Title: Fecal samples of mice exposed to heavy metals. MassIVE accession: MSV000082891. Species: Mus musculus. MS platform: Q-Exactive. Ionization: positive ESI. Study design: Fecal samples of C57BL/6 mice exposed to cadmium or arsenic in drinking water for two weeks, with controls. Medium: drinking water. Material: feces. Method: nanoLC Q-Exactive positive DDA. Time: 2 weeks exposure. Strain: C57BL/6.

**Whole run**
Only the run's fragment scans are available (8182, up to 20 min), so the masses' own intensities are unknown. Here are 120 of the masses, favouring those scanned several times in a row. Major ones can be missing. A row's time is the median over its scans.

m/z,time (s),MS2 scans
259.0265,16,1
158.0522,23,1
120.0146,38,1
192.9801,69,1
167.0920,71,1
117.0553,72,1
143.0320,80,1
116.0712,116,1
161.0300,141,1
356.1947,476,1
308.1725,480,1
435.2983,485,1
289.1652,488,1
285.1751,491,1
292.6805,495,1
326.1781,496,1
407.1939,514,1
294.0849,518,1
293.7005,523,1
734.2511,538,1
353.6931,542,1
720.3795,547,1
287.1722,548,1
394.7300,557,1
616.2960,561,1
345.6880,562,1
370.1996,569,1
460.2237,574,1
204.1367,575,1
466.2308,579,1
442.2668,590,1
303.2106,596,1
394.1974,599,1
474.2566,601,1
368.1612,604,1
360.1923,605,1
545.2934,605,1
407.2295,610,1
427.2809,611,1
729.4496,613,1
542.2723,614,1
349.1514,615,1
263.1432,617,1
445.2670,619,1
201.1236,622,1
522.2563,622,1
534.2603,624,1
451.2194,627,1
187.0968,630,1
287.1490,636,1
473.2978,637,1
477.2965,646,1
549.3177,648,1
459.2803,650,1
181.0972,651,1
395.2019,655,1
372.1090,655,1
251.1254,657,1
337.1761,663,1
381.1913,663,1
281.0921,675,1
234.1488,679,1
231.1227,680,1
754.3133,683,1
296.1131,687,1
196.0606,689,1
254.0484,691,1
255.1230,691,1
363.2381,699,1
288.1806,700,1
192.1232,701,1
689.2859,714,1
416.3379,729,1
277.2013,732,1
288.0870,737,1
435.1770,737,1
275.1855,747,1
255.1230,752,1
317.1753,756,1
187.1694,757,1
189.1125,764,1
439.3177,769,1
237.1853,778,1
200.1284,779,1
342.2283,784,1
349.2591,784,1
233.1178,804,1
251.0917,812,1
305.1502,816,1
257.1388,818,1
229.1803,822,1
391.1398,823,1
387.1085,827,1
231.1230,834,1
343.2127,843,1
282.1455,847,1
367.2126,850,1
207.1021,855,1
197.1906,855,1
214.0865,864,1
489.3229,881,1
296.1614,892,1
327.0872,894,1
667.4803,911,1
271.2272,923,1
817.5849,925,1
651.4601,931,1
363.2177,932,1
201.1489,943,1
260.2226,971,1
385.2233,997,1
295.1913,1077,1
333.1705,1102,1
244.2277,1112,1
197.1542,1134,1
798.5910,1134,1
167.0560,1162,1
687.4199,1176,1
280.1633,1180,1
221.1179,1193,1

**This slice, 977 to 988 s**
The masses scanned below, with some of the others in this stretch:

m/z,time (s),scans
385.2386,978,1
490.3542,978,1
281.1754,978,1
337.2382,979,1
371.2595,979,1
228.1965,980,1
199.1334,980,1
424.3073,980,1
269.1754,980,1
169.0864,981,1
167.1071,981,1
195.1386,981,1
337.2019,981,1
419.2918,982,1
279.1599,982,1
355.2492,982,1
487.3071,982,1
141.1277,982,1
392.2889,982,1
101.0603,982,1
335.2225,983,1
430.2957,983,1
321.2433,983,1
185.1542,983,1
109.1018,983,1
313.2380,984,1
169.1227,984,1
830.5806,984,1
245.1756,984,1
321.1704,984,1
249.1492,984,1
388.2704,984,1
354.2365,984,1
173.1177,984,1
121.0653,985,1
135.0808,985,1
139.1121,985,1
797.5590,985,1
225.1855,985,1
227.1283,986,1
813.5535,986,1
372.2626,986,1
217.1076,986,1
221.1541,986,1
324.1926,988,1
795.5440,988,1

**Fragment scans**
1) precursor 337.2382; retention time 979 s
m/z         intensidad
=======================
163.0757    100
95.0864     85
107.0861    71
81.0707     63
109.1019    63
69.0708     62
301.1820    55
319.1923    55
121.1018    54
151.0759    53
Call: C20H33O4+; most likely C20H32O4 as [M+H]+. No structure assigned.
Annotated peaks: 163.0757 = C10H11O2+; 151.0759 = C9H11O2+; 121.1018 = C9H13+; 109.1019 = C8H13+; 107.0861 = C8H11+; 95.0864 = C7H11+; 81.0707 = C6H9+; 69.0708 = C5H9+

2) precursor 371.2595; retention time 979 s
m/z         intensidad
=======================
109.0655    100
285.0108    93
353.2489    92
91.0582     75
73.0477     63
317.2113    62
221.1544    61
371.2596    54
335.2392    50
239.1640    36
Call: The ion is C24H35O3+. Class: Steroids and steroid derivatives. Possibly formed in the source.
Annotated peaks: 371.2596 = C24H35O3+ (precursor); 353.2489 = C24H33O2+ (loss of H2O); 335.2392 = C24H31O+ (loss of 2 H2O); 221.1544 = C14H21O2+; 109.0655 = C7H9O+

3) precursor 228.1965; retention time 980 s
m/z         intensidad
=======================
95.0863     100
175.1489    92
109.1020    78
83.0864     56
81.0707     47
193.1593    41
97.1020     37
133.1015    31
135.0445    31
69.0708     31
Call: The ion is C13H26NO2+. Class: Fatty Acyls.
Annotated peaks: 193.1593 = C13H21O+ (loss of H2O + NH3); 175.1489 = C13H19+ (loss of 2 H2O + NH3); 133.1015 = C10H13+; 109.1020 = C8H13+; 97.1020 = C7H13+; 95.0863 = C7H11+; 83.0864 = C6H11+; 81.0707 = C6H9+; 69.0708 = C5H9+

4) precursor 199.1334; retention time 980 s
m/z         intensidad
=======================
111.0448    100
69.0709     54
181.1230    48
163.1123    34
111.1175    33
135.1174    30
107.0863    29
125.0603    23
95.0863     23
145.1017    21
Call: C11H19O3+; most likely C11H18O3 as [M+H]+. No structure assigned.
Annotated peaks: 181.1230 = C11H17O2+ (loss of H2O); 163.1123 = C11H15O+ (loss of 2 H2O); 145.1017 = C11H13+ (loss of 3 H2O); 135.1174 = C10H15+ (loss of CH2O2 + H2O); 125.0603 = C7H9O2+ (loss of C4H10O); 111.1175 = C8H15+ (loss of C3H4O3); 111.0448 = C6H7O2+ (loss of C5H12O); 107.0863 = C8H11+ (loss of C3H8O3); 95.0863 = C7H11+; 69.0709 = C5H9+

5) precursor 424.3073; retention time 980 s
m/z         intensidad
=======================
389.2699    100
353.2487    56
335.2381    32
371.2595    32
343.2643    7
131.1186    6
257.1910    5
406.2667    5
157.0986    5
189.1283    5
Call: [M+NH4]+ of C24H38O5; probably CC(CCC(=O)O)C1CCC2C3C(=O)C(O)C4CC(O)CCC4(C)C3CCC12C or a near isomer. Class: Steroids and steroid derivatives.
Possible structures for C24H38O5 [M+NH4]+ (probability): CC(CCC(=O)O)C1CCC2C3C(=O)C(O)C4CC(O)CCC4(C)C3CCC12C, p=0.14; none of these, p=0.86
Annotated peaks: 389.2699 = C24H37O4+ (loss of H2O + NH3); 371.2595 = C24H35O3+ (loss of 2 H2O + NH3); 353.2487 = C24H33O2+; 343.2643 = C23H35O2+; 335.2381 = C24H31O+; 189.1283 = C13H17O+

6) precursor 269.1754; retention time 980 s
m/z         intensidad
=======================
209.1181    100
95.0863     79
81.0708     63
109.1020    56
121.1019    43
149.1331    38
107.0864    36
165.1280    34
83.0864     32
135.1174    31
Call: Level 3: related to the [M+H-H2O]+ ion of Dihydroartemisinin, CC1CCC2C(C)C(O)OC3OC4(C)CCC1C32OO4, with +H2 (+2.0157 Da). Ion formula C15H25O4+. Treat the relationship as a lead only.
Annotated peaks: 165.1280 = C11H17O+; 149.1331 = C11H17+; 135.1174 = C10H15+; 121.1019 = C9H13+; 109.1020 = C8H13+; 107.0864 = C8H11+; 95.0863 = C7H11+; 83.0864 = C6H11+; 81.0708 = C6H9+

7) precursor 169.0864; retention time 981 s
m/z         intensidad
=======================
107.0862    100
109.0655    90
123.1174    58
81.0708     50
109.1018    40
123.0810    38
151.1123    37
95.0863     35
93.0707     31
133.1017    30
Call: C9H13O3+; most likely C9H12O3 as [M+H]+. No structure assigned.
Annotated peaks: 123.0810 = C8H11O+ (loss of CH2O2); 109.0655 = C7H9O+ (loss of C2H4O2); 107.0862 = C8H11+ (loss of CH2O3); 95.0863 = C7H11+ (loss of C2H2O3); 93.0707 = C7H9+ (loss of C2H4O3); 81.0708 = C6H9+ (loss of C3H4O3)

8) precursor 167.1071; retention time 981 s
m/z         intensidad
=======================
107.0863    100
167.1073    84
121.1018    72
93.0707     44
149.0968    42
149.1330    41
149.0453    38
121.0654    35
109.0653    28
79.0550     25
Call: The ion is C10H15O2+.
Annotated peaks: 167.1073 = C10H15O2+ (precursor); 149.0968 = C10H13O+ (loss of H2O); 121.1018 = C9H13+ (loss of CH2O2); 121.0654 = C8H9O+ (loss of C2H6O); 109.0653 = C7H9O+ (loss of C3H6O); 107.0863 = C8H11+ (loss of C2H4O2); 93.0707 = C7H9+ (loss of C3H6O2); 79.0550 = C6H7+ (loss of C4H8O2)

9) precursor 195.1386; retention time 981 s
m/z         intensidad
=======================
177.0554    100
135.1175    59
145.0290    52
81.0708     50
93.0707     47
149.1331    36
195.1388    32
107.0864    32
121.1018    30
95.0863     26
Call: The ion is C12H19O2+.
Annotated peaks: 195.1388 = C12H19O2+ (precursor); 149.1331 = C11H17+ (loss of CH2O2); 135.1175 = C10H15+ (loss of C2H4O2); 121.1018 = C9H13+ (loss of C3H6O2); 107.0864 = C8H11+ (loss of C4H8O2); 95.0863 = C7H11+; 93.0707 = C7H9+; 81.0708 = C6H9+

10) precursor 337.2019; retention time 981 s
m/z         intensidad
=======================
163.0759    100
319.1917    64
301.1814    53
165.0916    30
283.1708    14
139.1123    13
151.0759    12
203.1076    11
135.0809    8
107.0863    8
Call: The ion is C19H29O5+.
Annotated peaks: 319.1917 = C19H27O4+ (loss of H2O); 301.1814 = C19H25O3+ (loss of 2 H2O); 283.1708 = C19H23O2+ (loss of 3 H2O); 203.1076 = C13H15O2+; 165.0916 = C10H13O2+; 163.0759 = C10H11O2+; 151.0759 = C9H11O2+; 139.1123 = C9H15O+; 135.0809 = C9H11O+; 107.0863 = C8H11+

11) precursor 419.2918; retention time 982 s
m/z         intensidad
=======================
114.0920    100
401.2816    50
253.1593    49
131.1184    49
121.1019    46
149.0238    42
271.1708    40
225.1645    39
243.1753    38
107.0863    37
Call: The ion is C24H39N2O4+.
Annotated peaks: 401.2816 = C24H37N2O3+ (loss of H2O); 271.1708 = C18H23O2+; 243.1753 = C17H23O+; 225.1645 = C17H21+; 149.0238 = C8H5O3+; 131.1184 = C6H15N2O+; 121.1019 = C9H13+; 114.0920 = C6H12NO+; 107.0863 = C8H11+

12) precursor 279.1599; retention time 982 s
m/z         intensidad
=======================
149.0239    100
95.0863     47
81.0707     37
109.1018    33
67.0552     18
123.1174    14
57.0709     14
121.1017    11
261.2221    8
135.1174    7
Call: Tentatively Dibutyl phthalate, CCCCOC(=O)c1ccccc1C(=O)OCCCC or a related isomer (C16H22O4, [M+H]+). Class: Benzene and substituted derivatives.
Annotated peaks: 149.0239 = C8H5O3+; 135.1174 = C10H15+; 123.1174 = C9H15+; 121.1017 = C9H13+; 109.1018 = C8H13+; 95.0863 = C7H11+; 81.0707 = C6H9+; 67.0552 = C5H7+; 57.0709 = C4H9+

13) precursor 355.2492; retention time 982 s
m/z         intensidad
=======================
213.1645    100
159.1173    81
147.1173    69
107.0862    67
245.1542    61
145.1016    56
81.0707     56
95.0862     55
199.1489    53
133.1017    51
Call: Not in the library, but it fragments like cholic acid (CC(CCC(=O)O)C1CCC2C3C(O)CC4CC(O)CCC4(C)C3CC(O)C12C) offset by -54.0470 = -C4H6. So [M+H]+ of C20H34O5. Treat the relationship as a lead only.
Annotated peaks: 159.1173 = C12H15+; 147.1173 = C11H15+; 145.1016 = C11H13+; 133.1017 = C10H13+; 107.0862 = C8H11+; 95.0862 = C7H11+; 81.0707 = C6H9+

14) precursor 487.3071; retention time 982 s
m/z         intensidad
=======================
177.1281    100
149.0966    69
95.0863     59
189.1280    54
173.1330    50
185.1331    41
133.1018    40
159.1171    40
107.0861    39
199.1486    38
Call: Tentative composition C29H43O6+.
Annotated peaks: 199.1486 = C15H19+; 189.1280 = C13H17O+; 185.1331 = C14H17+; 177.1281 = C12H17O+; 173.1330 = C13H17+; 159.1171 = C12H15+; 149.0966 = C10H13O+; 133.1018 = C10H13+; 107.0861 = C8H11+; 95.0863 = C7H11+

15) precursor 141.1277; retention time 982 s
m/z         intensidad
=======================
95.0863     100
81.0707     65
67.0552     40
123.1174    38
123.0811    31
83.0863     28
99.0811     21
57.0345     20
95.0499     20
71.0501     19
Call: The ion is C9H17O+.
Annotated peaks: 123.1174 = C9H15+ (loss of H2O); 99.0811 = C6H11O+ (loss of C3H6); 95.0863 = C7H11+ (loss of C2H6O); 83.0863 = C6H11+ (loss of C3H6O); 81.0707 = C6H9+ (loss of C3H8O); 71.0501 = C4H7O+ (loss of C5H10); 67.0552 = C5H7+ (loss of C4H10O); 57.0345 = C3H5O+ (loss of C6H12)

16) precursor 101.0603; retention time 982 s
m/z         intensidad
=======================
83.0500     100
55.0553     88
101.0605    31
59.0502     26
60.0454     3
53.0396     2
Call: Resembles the [M+H]+ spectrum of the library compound (Cc1cc(O)c(C)o1, m/z 113.0597); the precursor differs by -C. Formula C5H8O2, [M+H]+. The link is tentative.
Annotated peaks: 101.0605 = C5H9O2+ (precursor); 83.0500 = C5H7O+ (loss of H2O); 59.0502 = C3H7O+ (loss of C2H2O); 55.0553 = C4H7+ (loss of CH2O2); 53.0396 = C4H5+ (loss of CH4O2)

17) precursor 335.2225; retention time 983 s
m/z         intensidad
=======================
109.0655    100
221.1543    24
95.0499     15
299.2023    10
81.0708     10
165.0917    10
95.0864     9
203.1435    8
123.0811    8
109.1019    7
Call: C20H31O4+; most likely C20H30O4 as [M+H]+. No structure assigned.
Annotated peaks: 299.2023 = C20H27O2+ (loss of 2 H2O); 221.1543 = C14H21O2+; 203.1435 = C14H19O+; 165.0917 = C10H13O2+; 123.0811 = C8H11O+; 109.1019 = C8H13+; 109.0655 = C7H9O+; 95.0864 = C7H11+; 95.0499 = C6H7O+; 81.0708 = C6H9+

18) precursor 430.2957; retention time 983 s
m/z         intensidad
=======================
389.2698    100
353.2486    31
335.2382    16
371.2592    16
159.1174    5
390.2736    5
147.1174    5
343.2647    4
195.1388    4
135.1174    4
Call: Tentative composition C26H40NO4+. This ion alone may not settle the call.
Annotated peaks: 389.2698 = C24H37O4+ (loss of C2H3N); 371.2592 = C24H35O3+ (loss of C2H5NO); 353.2486 = C24H33O2+ (loss of C2H7NO2); 343.2647 = C23H35O2+ (loss of C3H5NO2); 335.2382 = C24H31O+; 159.1174 = C12H15+; 147.1174 = C11H15+

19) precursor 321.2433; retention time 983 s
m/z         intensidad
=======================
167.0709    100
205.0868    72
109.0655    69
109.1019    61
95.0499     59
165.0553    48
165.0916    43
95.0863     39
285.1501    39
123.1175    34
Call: The ion is C20H33O3+.
Annotated peaks: 167.0709 = C9H11O3+; 165.0916 = C10H13O2+; 165.0553 = C9H9O3+; 123.1175 = C9H15+; 109.1019 = C8H13+; 109.0655 = C7H9O+; 95.0863 = C7H11+; 95.0499 = C6H7O+

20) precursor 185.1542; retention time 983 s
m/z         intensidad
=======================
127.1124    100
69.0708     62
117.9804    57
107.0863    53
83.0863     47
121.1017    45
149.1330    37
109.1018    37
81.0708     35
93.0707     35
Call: C11H21O2+; most likely C11H20O2 as [M+H]+. No structure assigned.
Annotated peaks: 149.1330 = C11H17+ (loss of 2 H2O); 127.1124 = C8H15O+ (loss of C3H6O); 121.1017 = C9H13+; 109.1018 = C8H13+ (loss of C3H8O2); 107.0863 = C8H11+; 93.0707 = C7H9+; 83.0863 = C6H11+; 81.0708 = C6H9+; 69.0708 = C5H9+

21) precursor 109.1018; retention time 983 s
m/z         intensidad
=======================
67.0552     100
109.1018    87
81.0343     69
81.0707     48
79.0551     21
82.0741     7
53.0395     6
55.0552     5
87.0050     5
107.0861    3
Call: The ion is C8H13+.
Annotated peaks: 109.1018 = C8H13+ (precursor); 81.0707 = C6H9+ (loss of C2H4); 79.0551 = C6H7+ (loss of C2H6); 67.0552 = C5H7+ (loss of C3H6); 55.0552 = C4H7+ (loss of C4H6); 53.0395 = C4H5+ (loss of C4H8)

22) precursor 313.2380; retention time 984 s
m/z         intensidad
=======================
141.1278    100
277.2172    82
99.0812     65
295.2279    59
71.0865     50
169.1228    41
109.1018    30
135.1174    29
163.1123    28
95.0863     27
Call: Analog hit: FA 18:2;O3 | [M+H-H2O]+ | delta +2.0157 | +H2. That gives C18H33O4+. Likely change: two more hydrogens (a reduced form). The link is tentative.
Annotated peaks: 295.2279 = C18H31O3+ (loss of H2O); 277.2172 = C18H29O2+ (loss of 2 H2O); 163.1123 = C11H15O+; 135.1174 = C10H15+; 109.1018 = C8H13+; 99.0812 = C6H11O+; 95.0863 = C7H11+; 71.0865 = C5H11+

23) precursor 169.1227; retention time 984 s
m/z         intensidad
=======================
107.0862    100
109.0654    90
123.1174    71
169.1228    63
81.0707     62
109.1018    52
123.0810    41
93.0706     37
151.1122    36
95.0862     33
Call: The ion is C10H17O2+.
Annotated peaks: 169.1228 = C10H17O2+ (precursor); 151.1122 = C10H15O+ (loss of H2O); 123.1174 = C9H15+ (loss of CH2O2); 123.0810 = C8H11O+ (loss of C2H6O); 109.1018 = C8H13+ (loss of C2H4O2); 109.0654 = C7H9O+ (loss of C3H8O); 107.0862 = C8H11+ (loss of C2H6O2); 95.0862 = C7H11+ (loss of C3H6O2); 93.0706 = C7H9+ (loss of C3H8O2); 81.0707 = C6H9+ (loss of C4H8O2)

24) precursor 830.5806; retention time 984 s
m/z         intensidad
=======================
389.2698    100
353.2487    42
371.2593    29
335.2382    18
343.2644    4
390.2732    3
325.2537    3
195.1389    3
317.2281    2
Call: Comes out with scan 5, and together they fit one molecule, C24H38O5, as [M+NH4]+ there and [2M+NH4]+ here. Tentatively CC(CCC(=O)O)C1CCC2C3C(=O)C(O)C4CC(O)CCC4(C)C3CCC12C or a related isomer (C24H38O5, [2M+NH4]+). Class: Steroids and steroid derivatives. This ion alone may not settle the call.
Annotated peaks: 389.2698 = C24H37O4+; 371.2593 = C24H35O3+; 353.2487 = C24H33O2+; 343.2644 = C23H35O2+; 335.2382 = C24H31O+

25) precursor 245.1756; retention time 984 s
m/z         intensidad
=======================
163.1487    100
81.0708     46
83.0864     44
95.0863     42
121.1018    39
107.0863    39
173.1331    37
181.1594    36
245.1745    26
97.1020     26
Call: Brassylic acid, C13H24O4, [M+H]+, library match (level 2). SMILES O=C(O)CCCCCCCCCCCC(=O)O The spectrum does not place double bonds or branches. Class: Fatty Acyls.
Annotated peaks: 245.1745 = C13H25O4+ (precursor); 181.1594 = C12H21O+ (loss of CH2O2 + H2O); 173.1331 = C13H17+; 163.1487 = C12H19+; 121.1018 = C9H13+; 107.0863 = C8H11+; 97.1020 = C7H13+; 95.0863 = C7H11+; 83.0864 = C6H11+; 81.0708 = C6H9+

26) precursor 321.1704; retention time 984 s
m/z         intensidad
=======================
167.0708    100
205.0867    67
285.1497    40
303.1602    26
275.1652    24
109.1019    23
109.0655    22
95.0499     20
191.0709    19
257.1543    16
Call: The ion is C18H25O5+.
Annotated peaks: 303.1602 = C18H23O4+ (loss of H2O); 285.1497 = C18H21O3+ (loss of 2 H2O); 275.1652 = C17H23O3+ (loss of CH2O2); 257.1543 = C17H21O2+ (loss of CH2O2 + H2O); 205.0867 = C12H13O3+; 191.0709 = C11H11O3+; 167.0708 = C9H11O3+; 109.1019 = C8H13+; 109.0655 = C7H9O+; 95.0499 = C6H7O+

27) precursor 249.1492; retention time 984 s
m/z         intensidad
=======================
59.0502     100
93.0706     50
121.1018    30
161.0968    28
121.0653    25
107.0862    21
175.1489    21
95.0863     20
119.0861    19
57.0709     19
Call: C15H21O3+; most likely C15H20O3 as [M+H]+. No structure assigned.
Annotated peaks: 175.1489 = C13H19+ (loss of C2H2O3); 161.0968 = C11H13O+ (loss of C4H8O2); 121.1018 = C9H13+; 121.0653 = C8H9O+; 119.0861 = C9H11+; 107.0862 = C8H11+; 95.0863 = C7H11+; 93.0706 = C7H9+; 59.0502 = C3H7O+; 57.0709 = C4H9+

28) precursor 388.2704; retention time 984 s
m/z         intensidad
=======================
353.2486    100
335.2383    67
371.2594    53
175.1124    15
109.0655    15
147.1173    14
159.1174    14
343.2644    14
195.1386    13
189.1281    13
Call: The ion is C20H38NO6+. This ion alone may not settle the call. Some main peaks are unassigned, so the spectrum may be mixed.

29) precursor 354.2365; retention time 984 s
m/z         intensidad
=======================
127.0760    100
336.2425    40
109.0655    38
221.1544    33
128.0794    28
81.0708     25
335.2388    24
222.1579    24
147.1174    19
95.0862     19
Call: Tentative composition C20H33O5+. The selected precursor is its M+1 isotope peak.

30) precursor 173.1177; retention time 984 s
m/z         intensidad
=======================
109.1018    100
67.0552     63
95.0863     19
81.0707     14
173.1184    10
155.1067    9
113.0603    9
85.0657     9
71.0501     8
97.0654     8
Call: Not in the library, but it fragments like FA 9:2 offset by +18.0106 = +H2O. Ion formula C9H17O3+. Likely change: water added: a hydrated form, or a less dehydrated ion of the same compound. Treat the relationship as a lead only.
Annotated peaks: 173.1184 = C9H17O3+ (precursor); 155.1067 = C9H15O2+ (loss of H2O); 113.0603 = C6H9O2+ (loss of C3H8O); 109.1018 = C8H13+ (loss of CH2O2 + H2O); 97.0654 = C6H9O+ (loss of C3H8O2); 95.0863 = C7H11+ (loss of C2H6O3); 85.0657 = C5H9O+ (loss of C4H8O2); 81.0707 = C6H9+ (loss of C3H8O3); 71.0501 = C4H7O+; 67.0552 = C5H7+

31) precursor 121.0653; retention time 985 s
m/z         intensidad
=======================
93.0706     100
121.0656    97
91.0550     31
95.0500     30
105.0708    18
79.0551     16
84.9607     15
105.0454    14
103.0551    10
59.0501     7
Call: The ion is C8H9O+.
Annotated peaks: 121.0656 = C8H9O+ (precursor); 103.0551 = C8H7+ (loss of H2O); 95.0500 = C6H7O+ (loss of C2H2); 93.0706 = C7H9+ (loss of CO); 91.0550 = C7H7+ (loss of CH2O); 79.0551 = C6H7+ (loss of C2H2O)

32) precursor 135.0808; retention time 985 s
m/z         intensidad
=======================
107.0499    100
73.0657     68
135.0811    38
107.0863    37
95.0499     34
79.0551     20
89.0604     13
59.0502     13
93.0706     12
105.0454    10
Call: The ion is C9H11O+.
Annotated peaks: 135.0811 = C9H11O+ (precursor); 107.0863 = C8H11+ (loss of CO); 107.0499 = C7H7O+ (loss of C2H4); 95.0499 = C6H7O+ (loss of C3H4); 93.0706 = C7H9+ (loss of C2H2O); 79.0551 = C6H7+ (loss of C3H4O); 59.0502 = C3H7O+ (loss of C6H4)

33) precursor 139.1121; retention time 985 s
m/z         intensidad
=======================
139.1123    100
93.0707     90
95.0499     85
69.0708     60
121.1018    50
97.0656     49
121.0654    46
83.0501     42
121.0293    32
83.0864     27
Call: The ion is C9H15O+.
Annotated peaks: 139.1123 = C9H15O+ (precursor); 121.1018 = C9H13+ (loss of H2O); 97.0656 = C6H9O+ (loss of C3H6); 95.0499 = C6H7O+ (loss of C3H8); 93.0707 = C7H9+ (loss of C2H6O); 83.0864 = C6H11+ (loss of C3H4O); 83.0501 = C5H7O+ (loss of C4H8); 69.0708 = C5H9+ (loss of C4H6O)

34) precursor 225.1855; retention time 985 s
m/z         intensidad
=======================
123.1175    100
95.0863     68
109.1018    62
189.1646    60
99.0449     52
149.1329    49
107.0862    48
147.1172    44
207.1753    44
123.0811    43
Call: The ion is C14H25O2+.
Annotated peaks: 207.1753 = C14H23O+ (loss of H2O); 189.1646 = C14H21+ (loss of 2 H2O); 149.1329 = C11H17+ (loss of C3H8O2); 147.1172 = C11H15+; 123.1175 = C9H15+; 123.0811 = C8H11O+; 109.1018 = C8H13+; 107.0862 = C8H11+; 99.0449 = C5H7O2+; 95.0863 = C7H11+

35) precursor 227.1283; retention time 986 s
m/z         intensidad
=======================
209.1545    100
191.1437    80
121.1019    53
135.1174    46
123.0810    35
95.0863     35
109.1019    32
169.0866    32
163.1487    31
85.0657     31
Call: C12H19O4+; most likely C12H18O4 as [M+H]+. No structure assigned.
Annotated peaks: 169.0866 = C9H13O3+ (loss of C3H6O); 135.1174 = C10H15+ (loss of C2H4O4); 123.0810 = C8H11O+; 121.1019 = C9H13+; 109.1019 = C8H13+; 95.0863 = C7H11+; 85.0657 = C5H9O+

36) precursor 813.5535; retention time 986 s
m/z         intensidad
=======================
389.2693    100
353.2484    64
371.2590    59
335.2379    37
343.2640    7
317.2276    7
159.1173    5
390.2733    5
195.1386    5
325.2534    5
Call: The ion is C48H77O10+. Class: Steroids and steroid derivatives.
Annotated peaks: 389.2693 = C24H37O4+; 371.2590 = C24H35O3+; 353.2484 = C24H33O2+; 343.2640 = C23H35O2+; 335.2379 = C24H31O+; 325.2534 = C23H33O+; 317.2276 = C24H29+; 195.1386 = C12H19O2+; 159.1173 = C12H15+

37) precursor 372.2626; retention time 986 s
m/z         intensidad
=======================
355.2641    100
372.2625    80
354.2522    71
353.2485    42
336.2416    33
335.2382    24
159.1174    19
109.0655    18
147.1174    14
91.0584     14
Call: The ion is C24H35O3+. The selected precursor is its M+1 isotope peak.

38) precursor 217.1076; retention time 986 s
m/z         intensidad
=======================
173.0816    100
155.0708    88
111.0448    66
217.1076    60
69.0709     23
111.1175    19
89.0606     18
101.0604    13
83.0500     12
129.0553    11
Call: Tentative composition C10H17O5+.
Annotated peaks: 217.1076 = C10H17O5+ (precursor); 173.0816 = C8H13O4+ (loss of C2H4O); 155.0708 = C8H11O3+ (loss of C2H6O2); 129.0553 = C6H9O3+ (loss of C4H8O2); 111.1175 = C8H15+; 111.0448 = C6H7O2+; 101.0604 = C5H9O2+; 89.0606 = C4H9O2+; 83.0500 = C5H7O+; 69.0709 = C5H9+

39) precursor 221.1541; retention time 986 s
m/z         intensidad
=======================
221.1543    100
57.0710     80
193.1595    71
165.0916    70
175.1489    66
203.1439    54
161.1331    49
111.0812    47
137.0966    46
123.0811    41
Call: The ion is C14H21O2+.
Annotated peaks: 221.1543 = C14H21O2+ (precursor); 203.1439 = C14H19O+ (loss of H2O); 193.1595 = C13H21O+ (loss of CO); 175.1489 = C13H19+ (loss of CH2O2); 165.0916 = C10H13O2+ (loss of C4H8); 161.1331 = C12H17+ (loss of C2H4O2); 137.0966 = C9H13O+ (loss of C5H8O); 123.0811 = C8H11O+ (loss of C6H10O); 111.0812 = C7H11O+; 57.0710 = C4H9+

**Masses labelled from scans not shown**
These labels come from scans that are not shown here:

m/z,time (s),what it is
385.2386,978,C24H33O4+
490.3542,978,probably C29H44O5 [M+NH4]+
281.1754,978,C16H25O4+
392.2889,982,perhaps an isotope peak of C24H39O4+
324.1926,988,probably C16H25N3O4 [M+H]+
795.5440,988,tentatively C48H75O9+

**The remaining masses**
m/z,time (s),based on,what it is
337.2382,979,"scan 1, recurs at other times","probably C20H32O4 [M+H]+ (perhaps background, or a peak's tail)"
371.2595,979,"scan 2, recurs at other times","C24H35O3+ (perhaps background, or a peak's tail)"
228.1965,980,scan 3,C13H26NO2+
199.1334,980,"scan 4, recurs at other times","probably C11H18O3 [M+H]+ (perhaps background, or a peak's tail)"
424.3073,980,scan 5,"likely CC(CCC(=O)O)C1CCC2C3C(=O)C(O)C4CC(O)CCC4(C)C3CCC12C or an isomer, C24H38O5 [M+NH4]+"
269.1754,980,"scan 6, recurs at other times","C15H25O4+ (perhaps background, or a peak's tail)"
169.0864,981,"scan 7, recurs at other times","probably C9H12O3 [M+H]+ (perhaps background, or a peak's tail)"
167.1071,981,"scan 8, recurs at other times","C10H15O2+ (perhaps background, or a peak's tail)"
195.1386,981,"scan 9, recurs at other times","C12H19O2+ (perhaps background, or a peak's tail)"
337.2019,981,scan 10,C19H29O5+
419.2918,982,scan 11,C24H39N2O4+
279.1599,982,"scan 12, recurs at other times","tentatively Dibutyl phthalate or an isomer, C16H22O4 [M+H]+, usually a lab contaminant (perhaps background, or a peak's tail)"
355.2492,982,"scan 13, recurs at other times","probably C20H34O5 [M+H]+ (perhaps background, or a peak's tail)"
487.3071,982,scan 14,tentatively C29H43O6+
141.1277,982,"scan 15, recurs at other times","C9H17O+ (perhaps background, or a peak's tail)"
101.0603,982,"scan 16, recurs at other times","probably C5H8O2 [M+H]+ (perhaps background, or a peak's tail)"
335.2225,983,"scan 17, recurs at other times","probably C20H30O4 [M+H]+ (perhaps background, or a peak's tail)"
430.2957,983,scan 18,tentatively C26H40NO4+
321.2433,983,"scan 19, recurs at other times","C20H33O3+ (perhaps background, or a peak's tail)"
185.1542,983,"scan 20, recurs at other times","probably C11H20O2 [M+H]+ (perhaps background, or a peak's tail)"
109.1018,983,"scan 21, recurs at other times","C8H13+ (perhaps background, or a peak's tail)"
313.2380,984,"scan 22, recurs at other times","C18H33O4+ (perhaps background, or a peak's tail)"
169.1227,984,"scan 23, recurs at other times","C10H17O2+ (perhaps background, or a peak's tail)"
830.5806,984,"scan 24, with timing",probably [2M+NH4]+ of the molecule that gives 424.3073 (C24H38O5)
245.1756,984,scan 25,"putatively Brassylic acid or an isomer, C13H24O4 [M+H]+, usually a lab contaminant"
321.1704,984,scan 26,C18H25O5+
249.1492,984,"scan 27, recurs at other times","probably C15H20O3 [M+H]+ (perhaps background, or a peak's tail)"
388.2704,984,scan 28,probably C20H38NO6+ (the spectrum may be mixed)
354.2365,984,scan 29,perhaps an isotope peak of C20H33O5+
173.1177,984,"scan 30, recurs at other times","C9H17O3+ (perhaps background, or a peak's tail)"
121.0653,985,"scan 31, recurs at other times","C8H9O+ (perhaps background, or a peak's tail)"
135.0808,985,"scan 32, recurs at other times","C9H11O+ (perhaps background, or a peak's tail)"
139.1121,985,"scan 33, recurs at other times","C9H15O+ (perhaps background, or a peak's tail)"
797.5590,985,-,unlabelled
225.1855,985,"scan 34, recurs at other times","C14H25O2+ (perhaps background, or a peak's tail)"
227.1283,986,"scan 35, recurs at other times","probably C12H18O4 [M+H]+ (perhaps background, or a peak's tail)"
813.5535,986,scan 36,C48H77O10+
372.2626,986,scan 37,perhaps an isotope peak of C24H35O3+
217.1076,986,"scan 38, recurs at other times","tentatively C10H17O5+ (perhaps background, or a peak's tail)"
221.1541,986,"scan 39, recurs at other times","C14H21O2+ (perhaps background, or a peak's tail)"

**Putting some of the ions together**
- At 980 s, 2 masses probably come from one molecule, likely CC(CCC(=O)O)C1CCC2C3C(=O)C(O)C4CC(O)CCC4(C)C3CCC12C or an isomer (C24H38O5): 424.3073 [M+NH4]+ and 830.5806 [2M+NH4]+.